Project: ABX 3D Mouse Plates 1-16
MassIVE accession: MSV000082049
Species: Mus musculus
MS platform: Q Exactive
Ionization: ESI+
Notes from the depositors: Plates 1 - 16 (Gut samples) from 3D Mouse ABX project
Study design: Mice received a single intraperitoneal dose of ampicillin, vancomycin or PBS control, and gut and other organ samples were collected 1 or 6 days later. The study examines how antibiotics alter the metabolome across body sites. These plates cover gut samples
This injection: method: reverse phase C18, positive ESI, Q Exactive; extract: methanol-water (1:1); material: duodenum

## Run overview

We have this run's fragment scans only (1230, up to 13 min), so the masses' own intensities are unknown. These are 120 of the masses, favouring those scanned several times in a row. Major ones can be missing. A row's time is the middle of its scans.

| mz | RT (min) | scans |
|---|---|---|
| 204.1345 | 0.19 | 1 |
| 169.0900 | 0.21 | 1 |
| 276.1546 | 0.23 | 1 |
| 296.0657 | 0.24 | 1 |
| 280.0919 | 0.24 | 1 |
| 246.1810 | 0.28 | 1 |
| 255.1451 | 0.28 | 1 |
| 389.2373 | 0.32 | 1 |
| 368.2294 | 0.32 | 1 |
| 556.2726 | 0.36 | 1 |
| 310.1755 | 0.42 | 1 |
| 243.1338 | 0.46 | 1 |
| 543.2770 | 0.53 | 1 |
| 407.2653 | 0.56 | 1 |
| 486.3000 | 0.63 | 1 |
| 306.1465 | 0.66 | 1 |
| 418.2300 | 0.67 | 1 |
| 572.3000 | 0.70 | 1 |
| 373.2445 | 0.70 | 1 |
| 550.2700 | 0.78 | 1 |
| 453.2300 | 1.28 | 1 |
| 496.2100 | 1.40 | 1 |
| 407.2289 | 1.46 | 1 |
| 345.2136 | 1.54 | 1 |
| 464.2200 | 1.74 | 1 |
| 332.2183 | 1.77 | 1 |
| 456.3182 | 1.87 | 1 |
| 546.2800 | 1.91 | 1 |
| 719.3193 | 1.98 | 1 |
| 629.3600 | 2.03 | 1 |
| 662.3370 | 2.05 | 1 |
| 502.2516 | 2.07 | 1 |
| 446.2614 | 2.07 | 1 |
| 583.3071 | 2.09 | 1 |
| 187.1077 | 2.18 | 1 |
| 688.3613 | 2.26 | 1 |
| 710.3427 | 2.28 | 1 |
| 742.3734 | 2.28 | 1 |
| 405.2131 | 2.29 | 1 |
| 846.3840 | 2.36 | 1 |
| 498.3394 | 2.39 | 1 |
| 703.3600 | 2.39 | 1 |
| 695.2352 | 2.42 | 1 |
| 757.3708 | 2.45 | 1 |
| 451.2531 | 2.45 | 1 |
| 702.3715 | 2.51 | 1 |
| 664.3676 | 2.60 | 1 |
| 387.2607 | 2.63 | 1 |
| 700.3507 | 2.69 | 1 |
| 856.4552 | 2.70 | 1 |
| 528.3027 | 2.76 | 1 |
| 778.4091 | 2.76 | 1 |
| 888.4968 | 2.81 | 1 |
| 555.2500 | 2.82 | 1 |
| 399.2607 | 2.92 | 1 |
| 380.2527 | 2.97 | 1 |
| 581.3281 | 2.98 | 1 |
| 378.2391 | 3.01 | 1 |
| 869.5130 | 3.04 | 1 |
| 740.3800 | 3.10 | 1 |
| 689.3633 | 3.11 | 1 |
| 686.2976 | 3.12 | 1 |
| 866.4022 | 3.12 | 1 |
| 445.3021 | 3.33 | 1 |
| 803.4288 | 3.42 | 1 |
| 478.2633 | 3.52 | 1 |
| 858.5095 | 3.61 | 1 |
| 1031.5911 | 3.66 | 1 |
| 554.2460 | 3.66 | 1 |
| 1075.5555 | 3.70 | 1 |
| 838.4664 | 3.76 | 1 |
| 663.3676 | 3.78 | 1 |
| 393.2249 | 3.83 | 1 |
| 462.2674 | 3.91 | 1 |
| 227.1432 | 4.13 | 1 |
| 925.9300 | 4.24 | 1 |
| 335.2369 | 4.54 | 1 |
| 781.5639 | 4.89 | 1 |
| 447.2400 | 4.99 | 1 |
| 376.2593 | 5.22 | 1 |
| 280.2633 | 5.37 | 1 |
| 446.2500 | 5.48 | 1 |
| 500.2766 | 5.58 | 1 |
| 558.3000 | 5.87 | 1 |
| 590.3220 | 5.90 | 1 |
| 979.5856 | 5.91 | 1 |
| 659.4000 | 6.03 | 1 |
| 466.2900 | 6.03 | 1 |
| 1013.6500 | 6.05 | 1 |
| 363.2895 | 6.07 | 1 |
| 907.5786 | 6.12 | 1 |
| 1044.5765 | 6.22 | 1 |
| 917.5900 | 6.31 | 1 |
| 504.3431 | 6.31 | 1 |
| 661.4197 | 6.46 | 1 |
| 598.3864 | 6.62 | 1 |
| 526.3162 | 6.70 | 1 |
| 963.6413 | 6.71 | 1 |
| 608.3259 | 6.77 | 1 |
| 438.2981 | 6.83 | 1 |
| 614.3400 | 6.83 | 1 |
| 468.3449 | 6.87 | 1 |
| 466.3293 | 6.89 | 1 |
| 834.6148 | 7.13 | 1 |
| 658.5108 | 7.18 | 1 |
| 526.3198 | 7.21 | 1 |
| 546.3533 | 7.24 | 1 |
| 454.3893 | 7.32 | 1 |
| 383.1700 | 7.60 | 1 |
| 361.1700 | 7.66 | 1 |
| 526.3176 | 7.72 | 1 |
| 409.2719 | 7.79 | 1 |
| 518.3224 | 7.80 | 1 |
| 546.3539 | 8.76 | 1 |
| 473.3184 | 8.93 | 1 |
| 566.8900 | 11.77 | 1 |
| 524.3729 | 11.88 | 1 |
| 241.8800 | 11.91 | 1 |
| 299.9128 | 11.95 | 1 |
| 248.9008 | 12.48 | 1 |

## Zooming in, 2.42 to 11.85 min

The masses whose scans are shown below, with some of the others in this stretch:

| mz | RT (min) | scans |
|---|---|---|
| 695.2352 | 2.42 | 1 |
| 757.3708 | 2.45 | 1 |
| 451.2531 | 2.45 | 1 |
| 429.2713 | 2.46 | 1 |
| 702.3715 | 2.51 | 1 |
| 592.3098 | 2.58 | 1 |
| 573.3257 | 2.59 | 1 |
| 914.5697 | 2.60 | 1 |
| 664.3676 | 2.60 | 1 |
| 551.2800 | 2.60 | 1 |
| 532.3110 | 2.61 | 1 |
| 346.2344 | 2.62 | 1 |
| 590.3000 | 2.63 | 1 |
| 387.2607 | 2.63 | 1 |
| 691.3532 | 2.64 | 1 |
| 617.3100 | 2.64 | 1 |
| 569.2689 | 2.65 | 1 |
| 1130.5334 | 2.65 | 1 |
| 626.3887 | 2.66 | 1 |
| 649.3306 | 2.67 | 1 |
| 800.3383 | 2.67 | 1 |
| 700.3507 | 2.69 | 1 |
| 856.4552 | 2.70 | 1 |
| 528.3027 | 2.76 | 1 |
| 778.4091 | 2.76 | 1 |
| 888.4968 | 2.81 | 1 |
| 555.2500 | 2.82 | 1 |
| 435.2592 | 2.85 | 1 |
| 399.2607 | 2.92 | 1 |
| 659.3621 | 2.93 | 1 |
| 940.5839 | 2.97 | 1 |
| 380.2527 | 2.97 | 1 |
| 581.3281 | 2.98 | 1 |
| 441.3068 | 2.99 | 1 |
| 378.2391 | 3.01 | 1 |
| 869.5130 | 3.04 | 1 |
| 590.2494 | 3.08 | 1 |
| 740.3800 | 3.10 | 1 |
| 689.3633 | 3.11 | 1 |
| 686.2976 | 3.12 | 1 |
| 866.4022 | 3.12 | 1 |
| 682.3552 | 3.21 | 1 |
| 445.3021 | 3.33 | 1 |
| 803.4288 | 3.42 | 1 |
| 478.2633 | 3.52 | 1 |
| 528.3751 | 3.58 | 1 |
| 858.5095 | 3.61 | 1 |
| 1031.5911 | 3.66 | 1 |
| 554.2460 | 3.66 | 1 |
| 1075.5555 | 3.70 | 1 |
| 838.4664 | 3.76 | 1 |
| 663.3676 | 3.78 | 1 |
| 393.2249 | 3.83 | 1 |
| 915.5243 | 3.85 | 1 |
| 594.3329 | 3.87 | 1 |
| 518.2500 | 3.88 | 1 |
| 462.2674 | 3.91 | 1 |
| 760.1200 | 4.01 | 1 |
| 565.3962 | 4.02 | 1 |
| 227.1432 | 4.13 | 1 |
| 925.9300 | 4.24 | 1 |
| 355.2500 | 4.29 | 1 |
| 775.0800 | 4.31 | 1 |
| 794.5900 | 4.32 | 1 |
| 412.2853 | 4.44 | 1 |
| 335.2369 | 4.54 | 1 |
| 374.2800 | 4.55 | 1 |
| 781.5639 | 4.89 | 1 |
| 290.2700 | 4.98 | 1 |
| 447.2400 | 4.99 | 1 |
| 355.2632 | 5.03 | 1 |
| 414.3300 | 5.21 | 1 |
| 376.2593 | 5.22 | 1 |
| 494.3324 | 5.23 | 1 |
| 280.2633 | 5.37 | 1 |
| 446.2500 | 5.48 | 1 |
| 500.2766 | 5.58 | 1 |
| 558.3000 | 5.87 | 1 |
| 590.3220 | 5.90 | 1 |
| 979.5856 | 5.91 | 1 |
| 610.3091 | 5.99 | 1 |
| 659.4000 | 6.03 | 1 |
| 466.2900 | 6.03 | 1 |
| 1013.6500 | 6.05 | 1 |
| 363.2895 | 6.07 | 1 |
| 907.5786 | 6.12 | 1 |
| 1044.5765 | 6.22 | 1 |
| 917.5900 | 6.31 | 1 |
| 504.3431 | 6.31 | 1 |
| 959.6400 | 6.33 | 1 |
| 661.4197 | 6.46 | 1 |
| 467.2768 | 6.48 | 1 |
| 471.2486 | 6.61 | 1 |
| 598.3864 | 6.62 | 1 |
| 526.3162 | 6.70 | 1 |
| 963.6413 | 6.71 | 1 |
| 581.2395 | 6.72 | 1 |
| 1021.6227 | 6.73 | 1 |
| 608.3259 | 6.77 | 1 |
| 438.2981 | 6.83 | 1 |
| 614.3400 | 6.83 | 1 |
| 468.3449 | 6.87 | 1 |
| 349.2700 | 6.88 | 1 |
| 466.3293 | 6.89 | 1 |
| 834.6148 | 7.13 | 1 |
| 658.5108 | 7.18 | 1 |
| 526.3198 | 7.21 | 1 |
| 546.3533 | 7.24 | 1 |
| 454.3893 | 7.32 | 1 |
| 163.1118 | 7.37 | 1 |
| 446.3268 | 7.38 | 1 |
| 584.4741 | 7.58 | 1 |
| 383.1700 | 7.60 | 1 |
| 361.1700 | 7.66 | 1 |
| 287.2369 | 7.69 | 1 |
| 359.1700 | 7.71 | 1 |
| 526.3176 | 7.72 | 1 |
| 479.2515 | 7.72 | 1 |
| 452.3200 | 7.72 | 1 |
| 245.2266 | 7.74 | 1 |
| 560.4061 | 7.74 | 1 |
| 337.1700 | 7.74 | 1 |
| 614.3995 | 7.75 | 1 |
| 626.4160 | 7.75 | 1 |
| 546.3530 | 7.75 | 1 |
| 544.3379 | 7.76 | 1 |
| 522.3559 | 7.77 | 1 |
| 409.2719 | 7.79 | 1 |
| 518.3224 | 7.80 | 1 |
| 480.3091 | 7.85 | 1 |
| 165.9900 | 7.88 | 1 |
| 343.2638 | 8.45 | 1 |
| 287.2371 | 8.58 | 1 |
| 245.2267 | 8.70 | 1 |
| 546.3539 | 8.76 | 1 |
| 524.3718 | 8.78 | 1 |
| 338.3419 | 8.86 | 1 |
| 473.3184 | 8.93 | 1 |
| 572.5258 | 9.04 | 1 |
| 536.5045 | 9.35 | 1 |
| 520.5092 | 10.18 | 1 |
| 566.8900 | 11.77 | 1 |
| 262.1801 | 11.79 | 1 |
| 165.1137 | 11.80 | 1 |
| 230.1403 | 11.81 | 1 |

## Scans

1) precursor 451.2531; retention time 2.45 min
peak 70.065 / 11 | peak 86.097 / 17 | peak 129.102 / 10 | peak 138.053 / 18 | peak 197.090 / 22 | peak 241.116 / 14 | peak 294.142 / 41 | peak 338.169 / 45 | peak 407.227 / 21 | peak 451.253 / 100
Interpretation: C20H36N4NaO6+; most likely C20H36N4O6 as [M+Na]+. No structure assigned. (p = 0.97).
Assigned peaks:
m/z 451.253 C20H36N4NaO6+ (precursor)
m/z 407.227 C18H32N4NaO5+ loss of C2H4O
m/z 338.169 C14H25N3NaO5+
m/z 294.142 C12H21N3NaO4+
m/z 241.116 C9H18N2NaO4+
m/z 197.090 C7H14N2NaO3+
m/z 138.053 C5H9NNaO2+
m/z 86.097 C5H12N+
m/z 70.065 C4H8N+
Candidates for C20H36N4O6 [M+Na]+, with the chance of each:
CCC(C)C(NC(=O)C1CCCN1C(=O)C(NC(=O)C(N)C(C)O)C(C)C)C(=O)O (in silico) (0.06)
CC(C)CC(NC(=O)C1CCCN1C(=O)C(NC(=O)C(N)C(C)O)C(C)C)C(=O)O (in silico) (0.06)
other (0.88)

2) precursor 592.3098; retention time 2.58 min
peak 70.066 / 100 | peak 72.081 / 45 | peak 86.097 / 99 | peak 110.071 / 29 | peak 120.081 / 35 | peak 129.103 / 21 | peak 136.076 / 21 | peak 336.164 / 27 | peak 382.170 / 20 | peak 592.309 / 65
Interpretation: Fragments with one fitting formula: 136.076 C8H10NO+, 120.081 C8H10N+, 110.071 C5H8N3+, 86.097 C5H12N+, 72.081 C4H10N+, 70.066 C4H8N+. No formula scored well. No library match.

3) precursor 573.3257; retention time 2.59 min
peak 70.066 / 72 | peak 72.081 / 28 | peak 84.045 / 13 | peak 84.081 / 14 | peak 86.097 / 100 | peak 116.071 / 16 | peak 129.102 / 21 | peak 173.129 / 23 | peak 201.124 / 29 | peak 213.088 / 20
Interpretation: Ion formula probably C25H45N6O9+. This scan alone may not settle the call. (p = 0.60).
Assigned peaks:
m/z 213.088 C9H13N2O4+
m/z 201.124 C9H17N2O3+
m/z 173.129 C8H17N2O2+
m/z 116.071 C5H10NO2+
m/z 86.097 C5H12N+
m/z 84.081 C5H10N+
m/z 84.045 C4H6NO+
m/z 72.081 C4H10N+
m/z 70.066 C4H8N+

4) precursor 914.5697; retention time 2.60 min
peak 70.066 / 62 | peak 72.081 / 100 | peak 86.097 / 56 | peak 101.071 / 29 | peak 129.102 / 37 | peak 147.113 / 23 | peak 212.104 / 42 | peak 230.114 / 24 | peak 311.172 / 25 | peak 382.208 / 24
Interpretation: Ion formula probably C41H76N11O12+. (p = 0.69).
Assigned peaks:
m/z 230.114 C9H16N3O4+
m/z 212.104 C9H14N3O3+
m/z 147.113 C6H15N2O2+
m/z 101.071 C4H9N2O+
m/z 86.097 C5H12N+
m/z 72.081 C4H10N+
m/z 70.066 C4H8N+

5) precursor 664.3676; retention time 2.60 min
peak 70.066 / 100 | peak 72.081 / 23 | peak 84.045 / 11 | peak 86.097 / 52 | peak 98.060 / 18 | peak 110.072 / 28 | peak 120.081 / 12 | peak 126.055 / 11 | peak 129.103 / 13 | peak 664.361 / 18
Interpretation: Ion formula probably C31H50N7O9+. This scan alone may not settle the call. (p = 0.74).
Assigned peaks:
m/z 664.361 C31H50N7O9+ (precursor)
m/z 126.055 C6H8NO2+
m/z 120.081 C8H10N+
m/z 110.072 C5H8N3+
m/z 98.060 C5H8NO+
m/z 86.097 C5H12N+
m/z 84.045 C4H6NO+
m/z 72.081 C4H10N+
m/z 70.066 C4H8N+

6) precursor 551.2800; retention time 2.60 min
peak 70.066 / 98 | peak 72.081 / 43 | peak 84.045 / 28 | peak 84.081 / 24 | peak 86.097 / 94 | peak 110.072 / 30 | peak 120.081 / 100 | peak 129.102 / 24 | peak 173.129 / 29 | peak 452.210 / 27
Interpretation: Fragments with one fitting formula: 173.129 C8H17N2O2+, 120.081 C8H10N+, 110.072 C5H8N3+, 86.097 C5H12N+, 84.081 C5H10N+, 84.045 C4H6NO+, 72.081 C4H10N+, 70.066 C4H8N+. No formula scored well. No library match.

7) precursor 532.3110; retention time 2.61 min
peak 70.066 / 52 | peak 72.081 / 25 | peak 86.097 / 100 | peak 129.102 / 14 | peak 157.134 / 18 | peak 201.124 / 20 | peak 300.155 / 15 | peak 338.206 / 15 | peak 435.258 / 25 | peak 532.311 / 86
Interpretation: C25H43N5NaO6+; most likely C25H43N5O6 as [M+Na]+. No structure assigned. (p = 0.74).
Assigned peaks:
m/z 532.311 C25H43N5NaO6+ (precursor)
m/z 435.258 C20H36N4NaO5+ loss of C5H7NO
m/z 338.206 C15H29N3NaO4+
m/z 300.155 C13H22N3O5+
m/z 201.124 C9H17N2O3+
m/z 157.134 C8H17N2O+
m/z 86.097 C5H12N+
m/z 72.081 C4H10N+
m/z 70.066 C4H8N+

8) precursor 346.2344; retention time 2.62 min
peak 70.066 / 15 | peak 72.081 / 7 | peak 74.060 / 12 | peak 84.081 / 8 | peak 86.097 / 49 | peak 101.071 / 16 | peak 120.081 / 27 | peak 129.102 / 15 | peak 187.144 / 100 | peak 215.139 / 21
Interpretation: C16H32N3O5+; most likely C16H31N3O5 as [M+H]+. No structure assigned. (p = 0.97).
Assigned peaks:
m/z 215.139 C10H19N2O3+
m/z 187.144 C9H19N2O2+
m/z 120.081 C8H10N+
m/z 101.071 C4H9N2O+
m/z 86.097 C5H12N+
m/z 84.081 C5H10N+
m/z 74.060 C3H8NO+
m/z 72.081 C4H10N+
m/z 70.066 C4H8N+
Candidates for C16H31N3O5 [M+H]+, with the chance of each:
Thr-Ile-Ile, CCC(C)C(NC(=O)C(NC(=O)C(N)C(C)O)C(C)CC)C(=O)O (0.13)
Thr-Ile-Leu, CCC(C)C(NC(=O)C(N)C(C)O)C(=O)NC(CC(C)C)C(=O)O (0.07)
Thr-Leu-Ile, CCC(C)C(NC(=O)C(CC(C)C)NC(=O)C(N)C(C)O)C(=O)O (0.05)
other (0.75)

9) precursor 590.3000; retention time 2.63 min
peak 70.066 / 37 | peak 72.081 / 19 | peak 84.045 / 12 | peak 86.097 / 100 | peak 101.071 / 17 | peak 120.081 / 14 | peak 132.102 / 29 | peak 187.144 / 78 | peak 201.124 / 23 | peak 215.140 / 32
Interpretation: Ion formula probably C29H44N5O6S+. The call may need more than this one scan. (p = 0.67).
Assigned peaks:
m/z 215.140 C10H19N2O3+
m/z 201.124 C9H17N2O3+
m/z 187.144 C9H19N2O2+
m/z 132.102 C6H14NO2+
m/z 120.081 C8H10N+
m/z 101.071 C4H9N2O+
m/z 86.097 C5H12N+
m/z 84.045 C4H6NO+
m/z 72.081 C4H10N+
m/z 70.066 C4H8N+

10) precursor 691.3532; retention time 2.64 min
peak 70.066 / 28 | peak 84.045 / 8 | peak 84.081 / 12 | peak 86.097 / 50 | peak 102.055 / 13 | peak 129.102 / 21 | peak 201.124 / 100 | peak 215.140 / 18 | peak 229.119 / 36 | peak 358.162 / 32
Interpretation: Ion formula probably C29H51N6O13+. (p = 0.82).
Assigned peaks:
m/z 358.162 C15H24N3O7+
m/z 229.119 C10H17N2O4+
m/z 215.140 C10H19N2O3+
m/z 201.124 C9H17N2O3+
m/z 102.055 C4H8NO2+
m/z 86.097 C5H12N+
m/z 84.081 C5H10N+
m/z 84.045 C4H6NO+
m/z 70.066 C4H8N+

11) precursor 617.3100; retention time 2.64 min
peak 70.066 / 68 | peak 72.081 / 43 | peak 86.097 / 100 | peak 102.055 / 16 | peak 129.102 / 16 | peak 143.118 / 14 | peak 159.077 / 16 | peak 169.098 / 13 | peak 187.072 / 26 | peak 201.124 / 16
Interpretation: Ion formula probably C29H42N7O8+. The selected precursor is its M+1 isotope peak. (p = 0.55)

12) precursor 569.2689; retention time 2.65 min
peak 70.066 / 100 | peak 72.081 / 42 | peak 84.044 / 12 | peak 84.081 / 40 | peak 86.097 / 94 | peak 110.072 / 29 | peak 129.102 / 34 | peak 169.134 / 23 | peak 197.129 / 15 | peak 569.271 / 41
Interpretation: C26H38N6NaO7+; most likely C26H38N6O7 as [M+Na]+. No structure assigned. Another ion of the same compound would help confirm this. (p = 0.83).
Assigned peaks:
m/z 569.271 C26H38N6NaO7+ (precursor)
m/z 169.134 C9H17N2O+
m/z 110.072 C5H8N3+
m/z 86.097 C5H12N+
m/z 84.081 C5H10N+
m/z 84.044 C4H6NO+
m/z 72.081 C4H10N+
m/z 70.066 C4H8N+

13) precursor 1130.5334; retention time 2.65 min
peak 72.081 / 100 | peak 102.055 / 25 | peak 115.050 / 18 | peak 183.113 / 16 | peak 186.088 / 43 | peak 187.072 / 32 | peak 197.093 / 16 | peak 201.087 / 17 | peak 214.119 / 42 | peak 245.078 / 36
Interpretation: Fragments with one fitting formula: 115.050 C4H7N2O2+, 102.055 C4H8NO2+, 72.081 C4H10N+. No formula scored well. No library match.

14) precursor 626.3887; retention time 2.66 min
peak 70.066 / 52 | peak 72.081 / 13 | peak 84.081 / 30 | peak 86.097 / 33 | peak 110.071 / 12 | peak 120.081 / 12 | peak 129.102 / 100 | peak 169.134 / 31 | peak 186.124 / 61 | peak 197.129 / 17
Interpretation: Ion formula probably C29H52N7O8+. (p = 0.75).
Assigned peaks:
m/z 197.129 C10H17N2O2+
m/z 186.124 C8H16N3O2+
m/z 169.134 C9H17N2O+
m/z 120.081 C8H10N+
m/z 110.071 C5H8N3+
m/z 86.097 C5H12N+
m/z 84.081 C5H10N+
m/z 72.081 C4H10N+
m/z 70.066 C4H8N+

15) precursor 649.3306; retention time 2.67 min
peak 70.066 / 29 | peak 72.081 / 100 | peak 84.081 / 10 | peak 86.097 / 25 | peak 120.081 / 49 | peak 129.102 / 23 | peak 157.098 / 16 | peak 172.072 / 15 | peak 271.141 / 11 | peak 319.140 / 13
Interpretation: C29H45N8O9+; most likely C29H44N8O9 as [M+H]+. No structure assigned. (p = 0.84).
Assigned peaks:
m/z 172.072 C6H10N3O3+
m/z 157.098 C7H13N2O2+
m/z 120.081 C8H10N+
m/z 86.097 C5H12N+
m/z 84.081 C5H10N+
m/z 72.081 C4H10N+
m/z 70.066 C4H8N+

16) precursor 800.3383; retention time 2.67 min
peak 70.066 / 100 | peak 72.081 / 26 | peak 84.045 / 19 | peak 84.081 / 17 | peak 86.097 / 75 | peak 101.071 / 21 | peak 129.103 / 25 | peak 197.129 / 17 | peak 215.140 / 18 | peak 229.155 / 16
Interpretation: Fragments with one fitting formula: 101.071 C4H9N2O+, 86.097 C5H12N+, 84.081 C5H10N+, 84.045 C4H6NO+, 72.081 C4H10N+, 70.066 C4H8N+. No formula scored well. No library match.

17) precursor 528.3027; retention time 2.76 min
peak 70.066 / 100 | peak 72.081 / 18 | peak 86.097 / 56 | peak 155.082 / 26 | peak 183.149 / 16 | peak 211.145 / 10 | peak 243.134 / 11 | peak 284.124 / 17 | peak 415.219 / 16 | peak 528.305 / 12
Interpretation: C24H42N5O8+; most likely C24H41N5O8 as [M+H]+. No structure assigned. (p = 0.98).
Assigned peaks:
m/z 528.305 C24H42N5O8+ (precursor)
m/z 415.219 C18H31N4O7+
m/z 284.124 C12H18N3O5+
m/z 243.134 C11H19N2O4+
m/z 211.145 C11H19N2O2+
m/z 183.149 C10H19N2O+
m/z 155.082 C7H11N2O2+
m/z 86.097 C5H12N+
m/z 72.081 C4H10N+
m/z 70.066 C4H8N+

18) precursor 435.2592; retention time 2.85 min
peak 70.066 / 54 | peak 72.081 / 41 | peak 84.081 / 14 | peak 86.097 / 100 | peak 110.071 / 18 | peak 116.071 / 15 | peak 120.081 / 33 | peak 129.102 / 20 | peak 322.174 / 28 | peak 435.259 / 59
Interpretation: C22H35N4O5+; most likely C22H34N4O5 as [M+H]+. No structure assigned. (p = 0.96).
Assigned peaks:
m/z 435.259 C22H35N4O5+ (precursor)
m/z 120.081 C8H10N+
m/z 116.071 C5H10NO2+
m/z 110.071 C5H8N3+
m/z 86.097 C5H12N+
m/z 84.081 C5H10N+
m/z 72.081 C4H10N+
m/z 70.066 C4H8N+

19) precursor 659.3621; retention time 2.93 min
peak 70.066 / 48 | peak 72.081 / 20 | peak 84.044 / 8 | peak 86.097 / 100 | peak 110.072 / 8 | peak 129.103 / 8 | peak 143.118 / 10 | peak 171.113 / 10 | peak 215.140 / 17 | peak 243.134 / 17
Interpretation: C29H51N6O11+; most likely C29H50N6O11 as [M+H]+. No structure assigned. (p = 0.97).
Assigned peaks:
m/z 243.134 C11H19N2O4+
m/z 215.140 C10H19N2O3+
m/z 171.113 C8H15N2O2+
m/z 143.118 C7H15N2O+
m/z 110.072 C5H8N3+
m/z 86.097 C5H12N+
m/z 84.044 C4H6NO+
m/z 72.081 C4H10N+
m/z 70.066 C4H8N+

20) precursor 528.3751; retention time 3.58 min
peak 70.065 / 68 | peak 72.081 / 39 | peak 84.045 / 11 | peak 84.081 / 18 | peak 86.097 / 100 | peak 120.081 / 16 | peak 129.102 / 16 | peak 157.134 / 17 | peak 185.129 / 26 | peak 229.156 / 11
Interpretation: The ion is C26H50N5O6+. (p = 0.99).
Assigned peaks:
m/z 229.156 C11H21N2O3+
m/z 185.129 C9H17N2O2+
m/z 157.134 C8H17N2O+
m/z 120.081 C8H10N+
m/z 86.097 C5H12N+
m/z 84.081 C5H10N+
m/z 84.045 C4H6NO+
m/z 72.081 C4H10N+
m/z 70.065 C4H8N+

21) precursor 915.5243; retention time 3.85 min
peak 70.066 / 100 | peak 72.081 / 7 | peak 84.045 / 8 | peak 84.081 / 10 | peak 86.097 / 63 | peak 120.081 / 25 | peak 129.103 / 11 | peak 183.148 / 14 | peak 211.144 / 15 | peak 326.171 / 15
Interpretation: Fragments with one fitting formula: 120.081 C8H10N+, 86.097 C5H12N+, 84.081 C5H10N+, 84.045 C4H6NO+, 72.081 C4H10N+, 70.066 C4H8N+. No formula scored well. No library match.

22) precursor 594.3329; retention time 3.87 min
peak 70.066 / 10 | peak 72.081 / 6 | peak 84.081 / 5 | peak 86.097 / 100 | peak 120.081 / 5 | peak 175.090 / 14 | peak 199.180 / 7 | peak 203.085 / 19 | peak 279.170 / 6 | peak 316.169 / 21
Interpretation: The ion is C29H48N5O6S+. (p = 0.99).
Assigned peaks:
m/z 279.170 C15H23N2O3+
m/z 199.180 C11H23N2O+
m/z 175.090 C7H15N2OS+
m/z 120.081 C8H10N+
m/z 86.097 C5H12N+
m/z 84.081 C5H10N+
m/z 72.081 C4H10N+
m/z 70.066 C4H8N+

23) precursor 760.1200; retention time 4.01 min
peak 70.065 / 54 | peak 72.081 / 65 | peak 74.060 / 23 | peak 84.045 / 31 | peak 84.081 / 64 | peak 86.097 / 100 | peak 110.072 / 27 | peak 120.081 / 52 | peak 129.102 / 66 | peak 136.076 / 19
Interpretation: Fragments with one fitting formula: 136.076 C8H10NO+, 120.081 C8H10N+, 110.072 C5H8N3+, 86.097 C5H12N+, 84.081 C5H10N+, 84.045 C4H6NO+, 74.060 C3H8NO+, 72.081 C4H10N+, 70.065 C4H8N+. No formula scored well. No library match.

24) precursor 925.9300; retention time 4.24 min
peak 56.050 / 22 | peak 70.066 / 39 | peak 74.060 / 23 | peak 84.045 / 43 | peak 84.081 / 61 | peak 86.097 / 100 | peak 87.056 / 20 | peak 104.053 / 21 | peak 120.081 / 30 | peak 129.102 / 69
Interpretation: Fragments with one fitting formula: 120.081 C8H10N+, 87.056 C3H7N2O+, 86.097 C5H12N+, 84.081 C5H10N+, 84.045 C4H6NO+, 74.060 C3H8NO+, 70.066 C4H8N+, 56.050 C3H6N+. No formula scored well. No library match.

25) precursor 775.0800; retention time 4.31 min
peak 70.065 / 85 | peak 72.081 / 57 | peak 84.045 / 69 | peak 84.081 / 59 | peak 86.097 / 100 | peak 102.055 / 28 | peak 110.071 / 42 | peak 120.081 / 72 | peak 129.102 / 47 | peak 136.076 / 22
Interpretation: Fragments with one fitting formula: 136.076 C8H10NO+, 120.081 C8H10N+, 110.071 C5H8N3+, 102.055 C4H8NO2+, 86.097 C5H12N+, 84.081 C5H10N+, 84.045 C4H6NO+, 72.081 C4H10N+, 70.065 C4H8N+. No formula scored well. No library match.

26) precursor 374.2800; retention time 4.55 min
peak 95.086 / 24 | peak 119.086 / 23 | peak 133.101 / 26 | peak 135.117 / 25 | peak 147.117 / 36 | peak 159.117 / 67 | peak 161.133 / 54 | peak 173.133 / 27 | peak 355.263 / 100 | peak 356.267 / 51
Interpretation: Formula only (level 4): C22H35N3O2, [M+H]+.
Assigned peaks:
m/z 355.263 C22H33N3O+•
m/z 173.133 C13H17+
m/z 161.133 C12H17+
m/z 159.117 C12H15+
m/z 147.117 C11H15+
m/z 135.117 C10H15+
m/z 133.101 C10H13+
m/z 119.086 C9H11+
m/z 95.086 C7H11+

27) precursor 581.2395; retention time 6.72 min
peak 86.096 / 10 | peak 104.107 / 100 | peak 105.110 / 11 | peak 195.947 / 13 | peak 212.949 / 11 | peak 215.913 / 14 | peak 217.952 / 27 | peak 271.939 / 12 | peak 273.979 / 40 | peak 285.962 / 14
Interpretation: Fragments with one fitting formula: 104.107 C5H14NO+, 86.096 C5H12N+. No formula scored well. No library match.

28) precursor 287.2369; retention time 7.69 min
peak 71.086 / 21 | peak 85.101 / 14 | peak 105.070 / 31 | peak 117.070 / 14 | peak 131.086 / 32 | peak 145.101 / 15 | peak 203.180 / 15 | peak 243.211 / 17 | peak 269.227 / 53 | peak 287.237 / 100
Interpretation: The ion is C20H31O+. (p = 1.00).
Assigned peaks:
m/z 287.237 C20H31O+ (precursor)
m/z 269.227 C20H29+ loss of H2O
m/z 243.211 C18H27+ loss of C2H4O
m/z 203.180 C15H23+ loss of C5H8O
m/z 145.101 C11H13+
m/z 131.086 C10H11+
m/z 117.070 C9H9+
m/z 105.070 C8H9+
m/z 85.101 C6H13+
m/z 71.086 C5H11+

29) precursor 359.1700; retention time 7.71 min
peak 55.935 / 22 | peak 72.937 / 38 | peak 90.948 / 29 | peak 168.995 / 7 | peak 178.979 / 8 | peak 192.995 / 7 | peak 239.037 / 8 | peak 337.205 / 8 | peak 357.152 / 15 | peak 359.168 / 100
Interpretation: Reads as iron adduct ion (FeC17H35O2S+). (p = 0.81)

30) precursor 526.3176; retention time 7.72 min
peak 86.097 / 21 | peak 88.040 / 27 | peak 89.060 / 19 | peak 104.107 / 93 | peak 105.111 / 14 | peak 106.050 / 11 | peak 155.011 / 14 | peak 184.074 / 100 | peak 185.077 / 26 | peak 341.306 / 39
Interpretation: Fragments with one fitting formula: 106.050 C3H8NO3+, 104.107 C5H14NO+, 89.060 C4H9O2+, 88.040 C3H6NO2+, 86.097 C5H12N+. No formula scored well. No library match.

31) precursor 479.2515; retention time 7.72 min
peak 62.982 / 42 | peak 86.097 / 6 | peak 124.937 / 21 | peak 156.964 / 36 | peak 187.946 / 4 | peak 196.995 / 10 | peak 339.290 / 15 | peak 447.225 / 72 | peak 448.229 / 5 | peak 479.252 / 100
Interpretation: Precursor loses CH4O to 447.225. Fragments with one fitting formula: 86.097 C5H12N+. No formula scored well. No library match.

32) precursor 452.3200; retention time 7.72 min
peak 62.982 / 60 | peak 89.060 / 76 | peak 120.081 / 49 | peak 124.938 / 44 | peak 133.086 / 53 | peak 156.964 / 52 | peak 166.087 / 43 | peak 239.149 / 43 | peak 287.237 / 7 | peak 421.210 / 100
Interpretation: Fragments with one fitting formula: 133.086 C6H13O3+, 120.081 C8H10N+, 89.060 C4H9O2+. No formula scored well. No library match.

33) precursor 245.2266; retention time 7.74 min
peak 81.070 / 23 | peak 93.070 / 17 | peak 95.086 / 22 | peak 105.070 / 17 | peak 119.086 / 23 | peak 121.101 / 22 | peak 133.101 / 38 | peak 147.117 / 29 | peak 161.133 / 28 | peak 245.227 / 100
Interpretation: The ion is C18H29+. (p = 1.00).
Assigned peaks:
m/z 245.227 C18H29+ (precursor)
m/z 161.133 C12H17+ loss of C6H12
m/z 147.117 C11H15+ loss of C7H14
m/z 133.101 C10H13+
m/z 121.101 C9H13+
m/z 119.086 C9H11+
m/z 105.070 C8H9+
m/z 95.086 C7H11+
m/z 93.070 C7H9+
m/z 81.070 C6H9+

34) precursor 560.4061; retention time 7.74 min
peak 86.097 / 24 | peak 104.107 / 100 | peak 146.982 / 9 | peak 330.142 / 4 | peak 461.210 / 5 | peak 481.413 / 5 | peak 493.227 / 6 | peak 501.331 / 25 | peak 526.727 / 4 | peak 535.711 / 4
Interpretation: C28H60NNaO6P+; most likely C28H60NO6P as [M+Na]+. No structure assigned. Another ion of the same compound would help confirm this. (p = 0.84).
Assigned peaks:
m/z 501.331 C25H51NaO6P+ loss of C3H9N
m/z 146.982 C2H5NaO4P+
m/z 104.107 C5H14NO+
m/z 86.097 C5H12N+

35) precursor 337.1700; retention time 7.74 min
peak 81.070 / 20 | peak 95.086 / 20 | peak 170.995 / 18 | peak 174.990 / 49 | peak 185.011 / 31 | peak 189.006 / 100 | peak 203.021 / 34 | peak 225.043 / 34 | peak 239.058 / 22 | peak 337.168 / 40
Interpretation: Reads as nickel adduct ion (NiC15H35O2S+). (p = 0.66)

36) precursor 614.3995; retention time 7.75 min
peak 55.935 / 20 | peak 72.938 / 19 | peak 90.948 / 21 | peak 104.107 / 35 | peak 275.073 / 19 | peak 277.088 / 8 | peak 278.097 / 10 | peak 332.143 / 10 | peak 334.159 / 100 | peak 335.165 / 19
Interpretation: Fragments with one fitting formula: 104.107 C5H14NO+. No formula scored well. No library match.

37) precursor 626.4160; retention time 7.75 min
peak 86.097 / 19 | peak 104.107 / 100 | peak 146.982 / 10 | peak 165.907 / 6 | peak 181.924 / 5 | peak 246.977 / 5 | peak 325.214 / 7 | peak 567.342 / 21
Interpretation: Ion formula probably C32H62NNaO7P+. (p = 0.67).
Assigned peaks:
m/z 567.342 C29H53NaO7P+ loss of C3H9N
m/z 146.982 C2H5NaO4P+
m/z 104.107 C5H14NO+
m/z 86.097 C5H12N+

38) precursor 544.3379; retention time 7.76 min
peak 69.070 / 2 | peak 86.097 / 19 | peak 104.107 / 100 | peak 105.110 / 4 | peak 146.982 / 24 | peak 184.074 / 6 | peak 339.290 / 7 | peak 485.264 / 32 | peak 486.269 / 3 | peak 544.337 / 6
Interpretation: [M+Na]+ of LPC 18:1, C26H52NO7P; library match, given at the level the spectrum supports.
Assigned peaks:
m/z 544.337 C26H52NNaO7P+ (precursor)
m/z 485.264 C23H43NaO7P+ loss of C3H9N
m/z 339.290 C21H39O3+
m/z 146.982 C2H5NaO4P+
m/z 104.107 C5H14NO+
m/z 86.097 C5H12N+

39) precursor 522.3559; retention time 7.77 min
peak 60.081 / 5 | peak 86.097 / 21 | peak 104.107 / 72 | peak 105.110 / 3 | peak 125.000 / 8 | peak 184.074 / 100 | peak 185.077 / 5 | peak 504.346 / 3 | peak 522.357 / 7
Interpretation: Comes out with scan 38, and together they fit one molecule, C26H52NO7P, as [M+Na]+ there and [M+H]+ here. Fragments are those of a lysophosphatidylcholine. Mass fits LPC 18:1, C26H52NO7P, as [M+H]+.
Assigned peaks:
m/z 522.357 C26H53NO7P+ (precursor)
m/z 184.074 C5H15NO4P+
m/z 125.000 C2H6O4P+
m/z 104.107 C5H14NO+
m/z 86.097 C5H12N+
m/z 60.081 C3H10N+

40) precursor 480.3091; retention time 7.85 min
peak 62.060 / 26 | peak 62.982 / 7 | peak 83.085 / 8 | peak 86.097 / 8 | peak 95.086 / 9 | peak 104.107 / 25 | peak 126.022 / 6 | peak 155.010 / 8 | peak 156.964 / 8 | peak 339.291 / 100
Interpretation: The ion is C23H47NO7P+. (p = 1.00). Likely class: Glycerophospholipids.
Assigned peaks:
m/z 339.291 C21H39O3+
m/z 155.010 C3H8O5P+
m/z 104.107 C5H14NO+
m/z 95.086 C7H11+
m/z 86.097 C5H12N+
m/z 83.085 C6H11+
m/z 62.060 C2H8NO+

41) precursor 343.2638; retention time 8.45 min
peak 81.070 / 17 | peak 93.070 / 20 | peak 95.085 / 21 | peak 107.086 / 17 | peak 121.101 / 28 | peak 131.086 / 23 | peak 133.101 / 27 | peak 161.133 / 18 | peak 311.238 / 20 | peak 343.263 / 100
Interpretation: The ion is C23H35O2+. (p = 0.97).
Assigned peaks:
m/z 343.263 C23H35O2+ (precursor)
m/z 311.238 C22H31O+ loss of CH4O
m/z 161.133 C12H17+
m/z 133.101 C10H13+
m/z 131.086 C10H11+
m/z 121.101 C9H13+
m/z 107.086 C8H11+
m/z 95.085 C7H11+
m/z 93.070 C7H9+
m/z 81.070 C6H9+

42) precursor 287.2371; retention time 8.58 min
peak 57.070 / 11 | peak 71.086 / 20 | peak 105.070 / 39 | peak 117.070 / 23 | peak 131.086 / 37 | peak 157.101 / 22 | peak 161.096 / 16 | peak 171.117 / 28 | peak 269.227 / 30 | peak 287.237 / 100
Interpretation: The ion is C20H31O+. (p = 1.00).
Assigned peaks:
m/z 287.237 C20H31O+ (precursor)
m/z 269.227 C20H29+ loss of H2O
m/z 171.117 C13H15+
m/z 161.096 C11H13O+
m/z 157.101 C12H13+
m/z 131.086 C10H11+
m/z 117.070 C9H9+
m/z 105.070 C8H9+
m/z 71.086 C5H11+
m/z 57.070 C4H9+

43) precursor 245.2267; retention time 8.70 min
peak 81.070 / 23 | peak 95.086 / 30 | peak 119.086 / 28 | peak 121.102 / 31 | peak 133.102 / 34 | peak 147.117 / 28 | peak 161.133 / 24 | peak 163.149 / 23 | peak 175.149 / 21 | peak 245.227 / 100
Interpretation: The ion is C18H29+. (p = 1.00).
Assigned peaks:
m/z 245.227 C18H29+ (precursor)
m/z 175.149 C13H19+ loss of C5H10
m/z 163.149 C12H19+ loss of C6H10
m/z 161.133 C12H17+ loss of C6H12
m/z 147.117 C11H15+ loss of C7H14
m/z 133.102 C10H13+
m/z 121.102 C9H13+
m/z 119.086 C9H11+
m/z 95.086 C7H11+
m/z 81.070 C6H9+

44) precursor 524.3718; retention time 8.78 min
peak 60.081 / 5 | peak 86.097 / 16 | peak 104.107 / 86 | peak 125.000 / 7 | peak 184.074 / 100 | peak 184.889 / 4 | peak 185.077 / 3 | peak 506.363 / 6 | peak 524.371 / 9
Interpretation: Fragments are those of a lysophosphatidylcholine. Mass fits LPC 18:0, C26H54NO7P, as [M+H]+.
Assigned peaks:
m/z 524.371 C26H55NO7P+ (precursor)
m/z 506.363 C26H53NO6P+ loss of H2O
m/z 184.074 C5H15NO4P+
m/z 125.000 C2H6O4P+
m/z 104.107 C5H14NO+
m/z 86.097 C5H12N+
m/z 60.081 C3H10N+

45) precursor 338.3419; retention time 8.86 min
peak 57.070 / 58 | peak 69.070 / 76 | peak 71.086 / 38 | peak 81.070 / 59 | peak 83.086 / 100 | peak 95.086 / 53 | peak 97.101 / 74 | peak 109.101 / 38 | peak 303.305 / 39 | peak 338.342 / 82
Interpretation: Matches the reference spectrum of FA 22:1 amide: C22H43NO, ion [M+H]+.
Assigned peaks:
m/z 338.342 C22H44NO+ (precursor)
m/z 303.305 C22H39+ loss of H2O + NH3
m/z 109.101 C8H13+
m/z 97.101 C7H13+
m/z 95.086 C7H11+
m/z 83.086 C6H11+
m/z 81.070 C6H9+
m/z 71.086 C5H11+
m/z 69.070 C5H9+
m/z 57.070 C4H9+

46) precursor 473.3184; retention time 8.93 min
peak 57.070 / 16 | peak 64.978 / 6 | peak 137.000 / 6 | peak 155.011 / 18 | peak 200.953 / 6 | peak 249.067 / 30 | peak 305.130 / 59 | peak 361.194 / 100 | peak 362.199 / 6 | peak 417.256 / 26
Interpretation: C29H46O3P+; most likely C29H45O3P as [M+H]+. No structure assigned. (p = 0.91).
Assigned peaks:
m/z 417.256 C25H38O3P+ loss of C4H8
m/z 361.194 C21H30O3P+
m/z 305.130 C17H22O3P+
m/z 249.067 C13H14O3P+
m/z 57.070 C4H9+
Candidates for C29H45O3P [M+H]+, with the chance of each:
CC(C)(C)c1ccc(OP(C)(=O)Oc2ccc(C(C)(C)C)cc2C(C)(C)C)c(C(C)(C)C)c1 (0.25)
bis(2,4-ditert-butylphenyl) methyl phosphite, COP(Oc1ccc(C(C)(C)C)cc1C(C)(C)C)Oc1ccc(C(C)(C)C)cc1C(C)(C)C (0.14)
Cc1cc(C(C)(C)C)c(OP(O)Oc2ccc(C(C)(C)C)cc2C(C)(C)C)c(C(C)(C)C)c1 (0.11)
other (0.50)

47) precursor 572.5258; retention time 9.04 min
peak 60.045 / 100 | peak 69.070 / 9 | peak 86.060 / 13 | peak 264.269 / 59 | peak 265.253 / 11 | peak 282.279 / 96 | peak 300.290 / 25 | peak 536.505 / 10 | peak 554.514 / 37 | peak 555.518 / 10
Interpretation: The ion is C34H70NO5+. (p = 1.00).
Assigned peaks:
m/z 554.514 C34H68NO4+ loss of H2O
m/z 536.505 C34H66NO3+ loss of 2 H2O
m/z 300.290 C18H38NO2+
m/z 282.279 C18H36NO+
m/z 265.253 C18H33O+
m/z 264.269 C18H34N+
m/z 86.060 C4H8NO+
m/z 69.070 C5H9+
m/z 60.045 C2H6NO+

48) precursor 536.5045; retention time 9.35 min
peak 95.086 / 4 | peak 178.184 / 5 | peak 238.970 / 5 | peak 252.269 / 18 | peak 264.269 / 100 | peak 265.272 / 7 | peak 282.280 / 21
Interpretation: Lipid: Cer 18:1;O2/16:1 (C34H65NO3, [M+H]+).
Assigned peaks:
m/z 282.280 C18H36NO+
m/z 264.269 C18H34N+
m/z 252.269 C17H34N+
m/z 95.086 C7H11+

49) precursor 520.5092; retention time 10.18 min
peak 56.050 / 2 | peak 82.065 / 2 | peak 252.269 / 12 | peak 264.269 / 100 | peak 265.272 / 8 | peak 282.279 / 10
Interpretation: Lipid: Cer 18:1;O2/16:0 (C34H67NO3, [M+H-H2O]+).
Assigned peaks:
m/z 282.279 C18H36NO+
m/z 264.269 C18H34N+
m/z 252.269 C17H34N+

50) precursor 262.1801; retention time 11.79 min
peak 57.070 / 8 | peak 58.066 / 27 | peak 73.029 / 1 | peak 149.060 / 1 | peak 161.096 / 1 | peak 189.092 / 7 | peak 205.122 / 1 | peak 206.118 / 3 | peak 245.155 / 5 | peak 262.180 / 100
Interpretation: The ion is C16H24NO2+. (p = 1.00).
Assigned peaks:
m/z 262.180 C16H24NO2+ (precursor)
m/z 245.155 C16H21O2+ loss of NH3
m/z 206.118 C12H16NO2+ loss of C4H8
m/z 205.122 C13H17O2+ loss of C3H7N
m/z 189.092 C12H13O2+ loss of C4H11N
m/z 58.066 C3H8N+
m/z 57.070 C4H9+

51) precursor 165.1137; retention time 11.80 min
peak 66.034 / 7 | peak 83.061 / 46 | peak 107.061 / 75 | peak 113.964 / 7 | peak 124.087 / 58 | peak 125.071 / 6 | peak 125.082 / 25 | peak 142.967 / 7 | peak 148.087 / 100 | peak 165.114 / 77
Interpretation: The ion is C8H13N4+. (p = 1.00).
Assigned peaks:
m/z 165.114 C8H13N4+ (precursor)
m/z 148.087 C8H10N3+ loss of NH3
m/z 125.082 C5H9N4+ loss of C3H4
m/z 124.087 C6H10N3+ loss of C2H3N
m/z 107.061 C6H7N2+ loss of C2H6N2
m/z 83.061 C4H7N2+ loss of C4H6N2
m/z 66.034 C4H4N+ loss of C4H9N3

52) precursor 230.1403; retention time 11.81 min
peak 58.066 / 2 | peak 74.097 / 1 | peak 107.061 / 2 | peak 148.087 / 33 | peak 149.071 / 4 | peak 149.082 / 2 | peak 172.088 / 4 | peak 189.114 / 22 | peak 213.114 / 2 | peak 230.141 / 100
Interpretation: The ion is C12H16N5+. (p = 1.00). Likely class: Diazines.
Assigned peaks:
m/z 230.141 C12H16N5+ (precursor)
m/z 213.114 C12H13N4+ loss of NH3
m/z 189.114 C10H13N4+ loss of C2H3N
m/z 172.088 C10H10N3+ loss of C2H6N2
m/z 149.082 C7H9N4+ loss of C5H7N
m/z 148.087 C8H10N3+ loss of C4H6N2
m/z 107.061 C6H7N2+
m/z 74.097 C4H12N+
m/z 58.066 C3H8N+

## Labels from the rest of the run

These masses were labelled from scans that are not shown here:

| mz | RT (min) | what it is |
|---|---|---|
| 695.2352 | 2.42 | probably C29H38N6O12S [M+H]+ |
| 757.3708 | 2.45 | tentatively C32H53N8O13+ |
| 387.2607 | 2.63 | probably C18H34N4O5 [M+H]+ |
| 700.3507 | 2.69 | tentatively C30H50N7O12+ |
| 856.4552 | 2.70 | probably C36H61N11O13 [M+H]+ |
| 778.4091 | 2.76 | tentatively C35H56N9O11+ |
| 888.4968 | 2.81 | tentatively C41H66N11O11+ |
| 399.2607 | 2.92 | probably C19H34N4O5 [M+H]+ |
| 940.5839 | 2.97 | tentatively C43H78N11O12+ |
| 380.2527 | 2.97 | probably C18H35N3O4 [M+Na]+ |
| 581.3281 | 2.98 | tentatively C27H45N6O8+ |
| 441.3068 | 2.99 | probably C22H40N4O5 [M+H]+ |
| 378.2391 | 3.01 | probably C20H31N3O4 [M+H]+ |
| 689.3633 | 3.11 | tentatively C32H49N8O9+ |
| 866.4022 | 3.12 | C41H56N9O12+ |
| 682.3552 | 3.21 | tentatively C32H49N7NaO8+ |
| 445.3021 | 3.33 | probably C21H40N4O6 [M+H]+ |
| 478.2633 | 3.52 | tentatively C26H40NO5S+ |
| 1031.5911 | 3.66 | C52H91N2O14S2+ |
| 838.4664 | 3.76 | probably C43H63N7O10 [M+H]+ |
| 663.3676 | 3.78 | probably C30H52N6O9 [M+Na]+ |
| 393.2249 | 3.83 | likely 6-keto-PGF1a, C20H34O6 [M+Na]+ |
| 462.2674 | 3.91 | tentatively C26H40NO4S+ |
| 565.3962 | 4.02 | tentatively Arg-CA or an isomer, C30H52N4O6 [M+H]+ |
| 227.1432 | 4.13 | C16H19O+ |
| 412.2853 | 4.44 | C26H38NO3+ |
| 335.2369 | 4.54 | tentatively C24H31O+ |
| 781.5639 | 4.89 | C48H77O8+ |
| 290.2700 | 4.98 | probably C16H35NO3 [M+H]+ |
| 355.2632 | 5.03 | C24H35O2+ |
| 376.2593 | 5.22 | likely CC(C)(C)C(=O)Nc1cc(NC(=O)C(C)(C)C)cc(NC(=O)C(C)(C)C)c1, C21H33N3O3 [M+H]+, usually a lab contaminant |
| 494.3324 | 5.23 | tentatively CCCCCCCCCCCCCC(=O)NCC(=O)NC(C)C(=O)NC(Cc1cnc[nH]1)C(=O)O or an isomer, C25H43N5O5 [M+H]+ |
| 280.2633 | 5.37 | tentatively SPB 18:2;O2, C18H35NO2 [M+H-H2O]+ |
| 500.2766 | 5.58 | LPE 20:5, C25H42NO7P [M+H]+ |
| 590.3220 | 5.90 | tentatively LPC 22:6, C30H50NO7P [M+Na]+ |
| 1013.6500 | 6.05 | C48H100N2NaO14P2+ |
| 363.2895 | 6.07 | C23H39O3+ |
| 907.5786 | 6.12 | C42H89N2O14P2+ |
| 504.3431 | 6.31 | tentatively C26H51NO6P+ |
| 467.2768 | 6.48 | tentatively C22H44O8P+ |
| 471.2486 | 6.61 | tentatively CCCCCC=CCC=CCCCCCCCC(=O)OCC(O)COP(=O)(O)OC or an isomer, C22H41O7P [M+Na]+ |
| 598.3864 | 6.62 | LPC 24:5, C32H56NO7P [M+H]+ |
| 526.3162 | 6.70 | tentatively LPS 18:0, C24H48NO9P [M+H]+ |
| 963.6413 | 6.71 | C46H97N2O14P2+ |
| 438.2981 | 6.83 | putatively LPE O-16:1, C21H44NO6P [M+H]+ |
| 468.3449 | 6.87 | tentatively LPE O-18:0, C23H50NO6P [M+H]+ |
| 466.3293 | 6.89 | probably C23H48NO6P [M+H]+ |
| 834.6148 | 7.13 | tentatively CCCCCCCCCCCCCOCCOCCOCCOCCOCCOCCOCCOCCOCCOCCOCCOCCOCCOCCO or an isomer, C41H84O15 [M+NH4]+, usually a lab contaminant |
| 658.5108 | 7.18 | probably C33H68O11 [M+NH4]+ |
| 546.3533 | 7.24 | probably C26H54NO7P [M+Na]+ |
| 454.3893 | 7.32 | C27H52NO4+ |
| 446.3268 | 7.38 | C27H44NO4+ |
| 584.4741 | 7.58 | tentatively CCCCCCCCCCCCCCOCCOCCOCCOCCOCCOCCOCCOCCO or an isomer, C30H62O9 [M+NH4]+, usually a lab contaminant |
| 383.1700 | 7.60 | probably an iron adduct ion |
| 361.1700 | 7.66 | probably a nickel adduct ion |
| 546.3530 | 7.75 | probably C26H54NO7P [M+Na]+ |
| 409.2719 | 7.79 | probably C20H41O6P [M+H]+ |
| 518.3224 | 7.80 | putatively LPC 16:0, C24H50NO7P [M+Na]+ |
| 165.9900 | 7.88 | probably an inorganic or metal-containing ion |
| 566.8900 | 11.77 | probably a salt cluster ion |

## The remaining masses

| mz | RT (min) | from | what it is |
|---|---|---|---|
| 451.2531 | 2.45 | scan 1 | probably C20H36N4O6 [M+Na]+ |
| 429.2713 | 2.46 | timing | probably [M+H]+ of the molecule that gives 451.2531 (C20H36N4O6) |
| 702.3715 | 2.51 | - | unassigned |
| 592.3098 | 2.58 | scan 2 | unassigned |
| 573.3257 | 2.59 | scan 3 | tentatively C25H45N6O9+ |
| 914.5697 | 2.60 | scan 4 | tentatively C41H76N11O12+ |
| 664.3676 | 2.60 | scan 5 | tentatively C31H50N7O9+ |
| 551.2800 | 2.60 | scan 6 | unassigned |
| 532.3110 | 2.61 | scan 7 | probably C25H43N5O6 [M+Na]+ |
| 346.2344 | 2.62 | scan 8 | probably C16H31N3O5 [M+H]+ |
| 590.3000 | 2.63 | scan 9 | tentatively C29H44N5O6S+ |
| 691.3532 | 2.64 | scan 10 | tentatively C29H51N6O13+ |
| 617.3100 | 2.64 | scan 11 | perhaps an isotope peak of C29H42N7O8+ |
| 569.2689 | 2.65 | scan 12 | probably C26H38N6O7 [M+Na]+ |
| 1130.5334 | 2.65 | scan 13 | unassigned |
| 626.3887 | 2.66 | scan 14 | tentatively C29H52N7O8+ |
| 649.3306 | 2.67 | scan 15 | probably C29H44N8O9 [M+H]+ |
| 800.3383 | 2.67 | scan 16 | unassigned |
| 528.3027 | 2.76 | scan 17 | probably C24H41N5O8 [M+H]+ |
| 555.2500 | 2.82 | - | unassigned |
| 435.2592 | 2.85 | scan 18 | probably C22H34N4O5 [M+H]+ |
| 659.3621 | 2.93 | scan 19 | probably C29H50N6O11 [M+H]+ |
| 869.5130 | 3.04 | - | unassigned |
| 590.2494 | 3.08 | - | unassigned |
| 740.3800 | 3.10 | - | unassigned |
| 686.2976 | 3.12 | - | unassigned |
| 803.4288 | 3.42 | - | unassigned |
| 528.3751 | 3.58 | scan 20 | C26H50N5O6+ |
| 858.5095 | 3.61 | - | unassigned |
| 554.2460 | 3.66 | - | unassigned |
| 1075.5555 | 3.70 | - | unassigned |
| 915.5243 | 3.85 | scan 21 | unassigned |
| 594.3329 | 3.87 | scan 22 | C29H48N5O6S+ |
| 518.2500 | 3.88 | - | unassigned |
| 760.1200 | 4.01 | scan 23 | unassigned |
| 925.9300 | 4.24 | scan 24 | unassigned |
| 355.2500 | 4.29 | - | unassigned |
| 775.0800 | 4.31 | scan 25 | unassigned |
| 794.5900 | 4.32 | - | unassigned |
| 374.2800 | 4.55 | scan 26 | probably C22H35N3O2 [M+H]+ |
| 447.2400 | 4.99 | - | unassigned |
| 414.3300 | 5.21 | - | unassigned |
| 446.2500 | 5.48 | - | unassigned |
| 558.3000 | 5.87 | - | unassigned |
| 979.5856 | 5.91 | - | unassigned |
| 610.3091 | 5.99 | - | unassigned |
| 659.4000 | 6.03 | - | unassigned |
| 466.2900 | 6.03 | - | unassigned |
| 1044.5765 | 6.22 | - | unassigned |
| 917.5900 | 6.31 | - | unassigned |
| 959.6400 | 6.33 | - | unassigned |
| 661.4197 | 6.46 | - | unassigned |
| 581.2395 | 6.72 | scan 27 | unassigned |
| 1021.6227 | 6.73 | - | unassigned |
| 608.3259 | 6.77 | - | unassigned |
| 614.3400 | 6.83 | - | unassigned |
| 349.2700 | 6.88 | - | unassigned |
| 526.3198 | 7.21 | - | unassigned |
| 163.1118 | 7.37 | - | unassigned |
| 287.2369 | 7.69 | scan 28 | C20H31O+ |
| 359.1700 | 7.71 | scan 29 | probably an iron adduct ion |
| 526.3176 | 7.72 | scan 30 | unassigned |
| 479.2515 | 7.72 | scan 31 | unassigned |
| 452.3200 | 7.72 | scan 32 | unassigned |
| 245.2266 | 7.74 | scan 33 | C18H29+ |
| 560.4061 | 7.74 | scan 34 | probably C28H60NO6P [M+Na]+ |
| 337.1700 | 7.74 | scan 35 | probably a nickel adduct ion |
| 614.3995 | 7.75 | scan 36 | unassigned |
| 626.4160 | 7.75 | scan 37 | tentatively C32H62NNaO7P+ |
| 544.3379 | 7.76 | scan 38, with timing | probably [M+Na]+ of the molecule that gives 522.3559 (LPC 18:1) |
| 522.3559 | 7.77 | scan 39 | LPC 18:1, C26H52NO7P [M+H]+ |
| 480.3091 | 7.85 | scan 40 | C23H47NO7P+ |
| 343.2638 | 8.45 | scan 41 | C23H35O2+ |
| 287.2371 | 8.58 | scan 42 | C20H31O+ |
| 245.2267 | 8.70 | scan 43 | C18H29+ |
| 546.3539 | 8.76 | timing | probably [M+Na]+ of the molecule that gives 524.3718 (LPC 18:0) |
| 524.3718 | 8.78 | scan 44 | LPC 18:0, C26H54NO7P [M+H]+ |
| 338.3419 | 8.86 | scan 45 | putatively FA 22:1 amide, C22H43NO [M+H]+, usually a lab contaminant |
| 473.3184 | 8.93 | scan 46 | probably C29H45O3P [M+H]+ |
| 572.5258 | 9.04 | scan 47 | C34H70NO5+ |
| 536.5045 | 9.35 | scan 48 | Cer 18:1;O2/16:1, C34H65NO3 [M+H]+ |
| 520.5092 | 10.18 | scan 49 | Cer 18:1;O2/16:0, C34H67NO3 [M+H-H2O]+ |
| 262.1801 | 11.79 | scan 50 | C16H24NO2+ |
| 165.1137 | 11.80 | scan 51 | C8H13N4+ |
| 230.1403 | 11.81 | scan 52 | C12H16N5+ |

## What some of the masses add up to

- At 2.45 min, 2 masses probably come from one molecule, C20H36N4O6: 451.2531 [M+Na]+ and 429.2713 [M+H]+.
- At 7.77 min, 2 masses probably come from one molecule, LPC 18:1 (C26H52NO7P): 522.3559 [M+H]+ and 544.3379 [M+Na]+.
- At 8.78 min, 2 masses probably come from one molecule, LPC 18:0 (C26H54NO7P): 524.3718 [M+H]+ and 546.3539 [M+Na]+.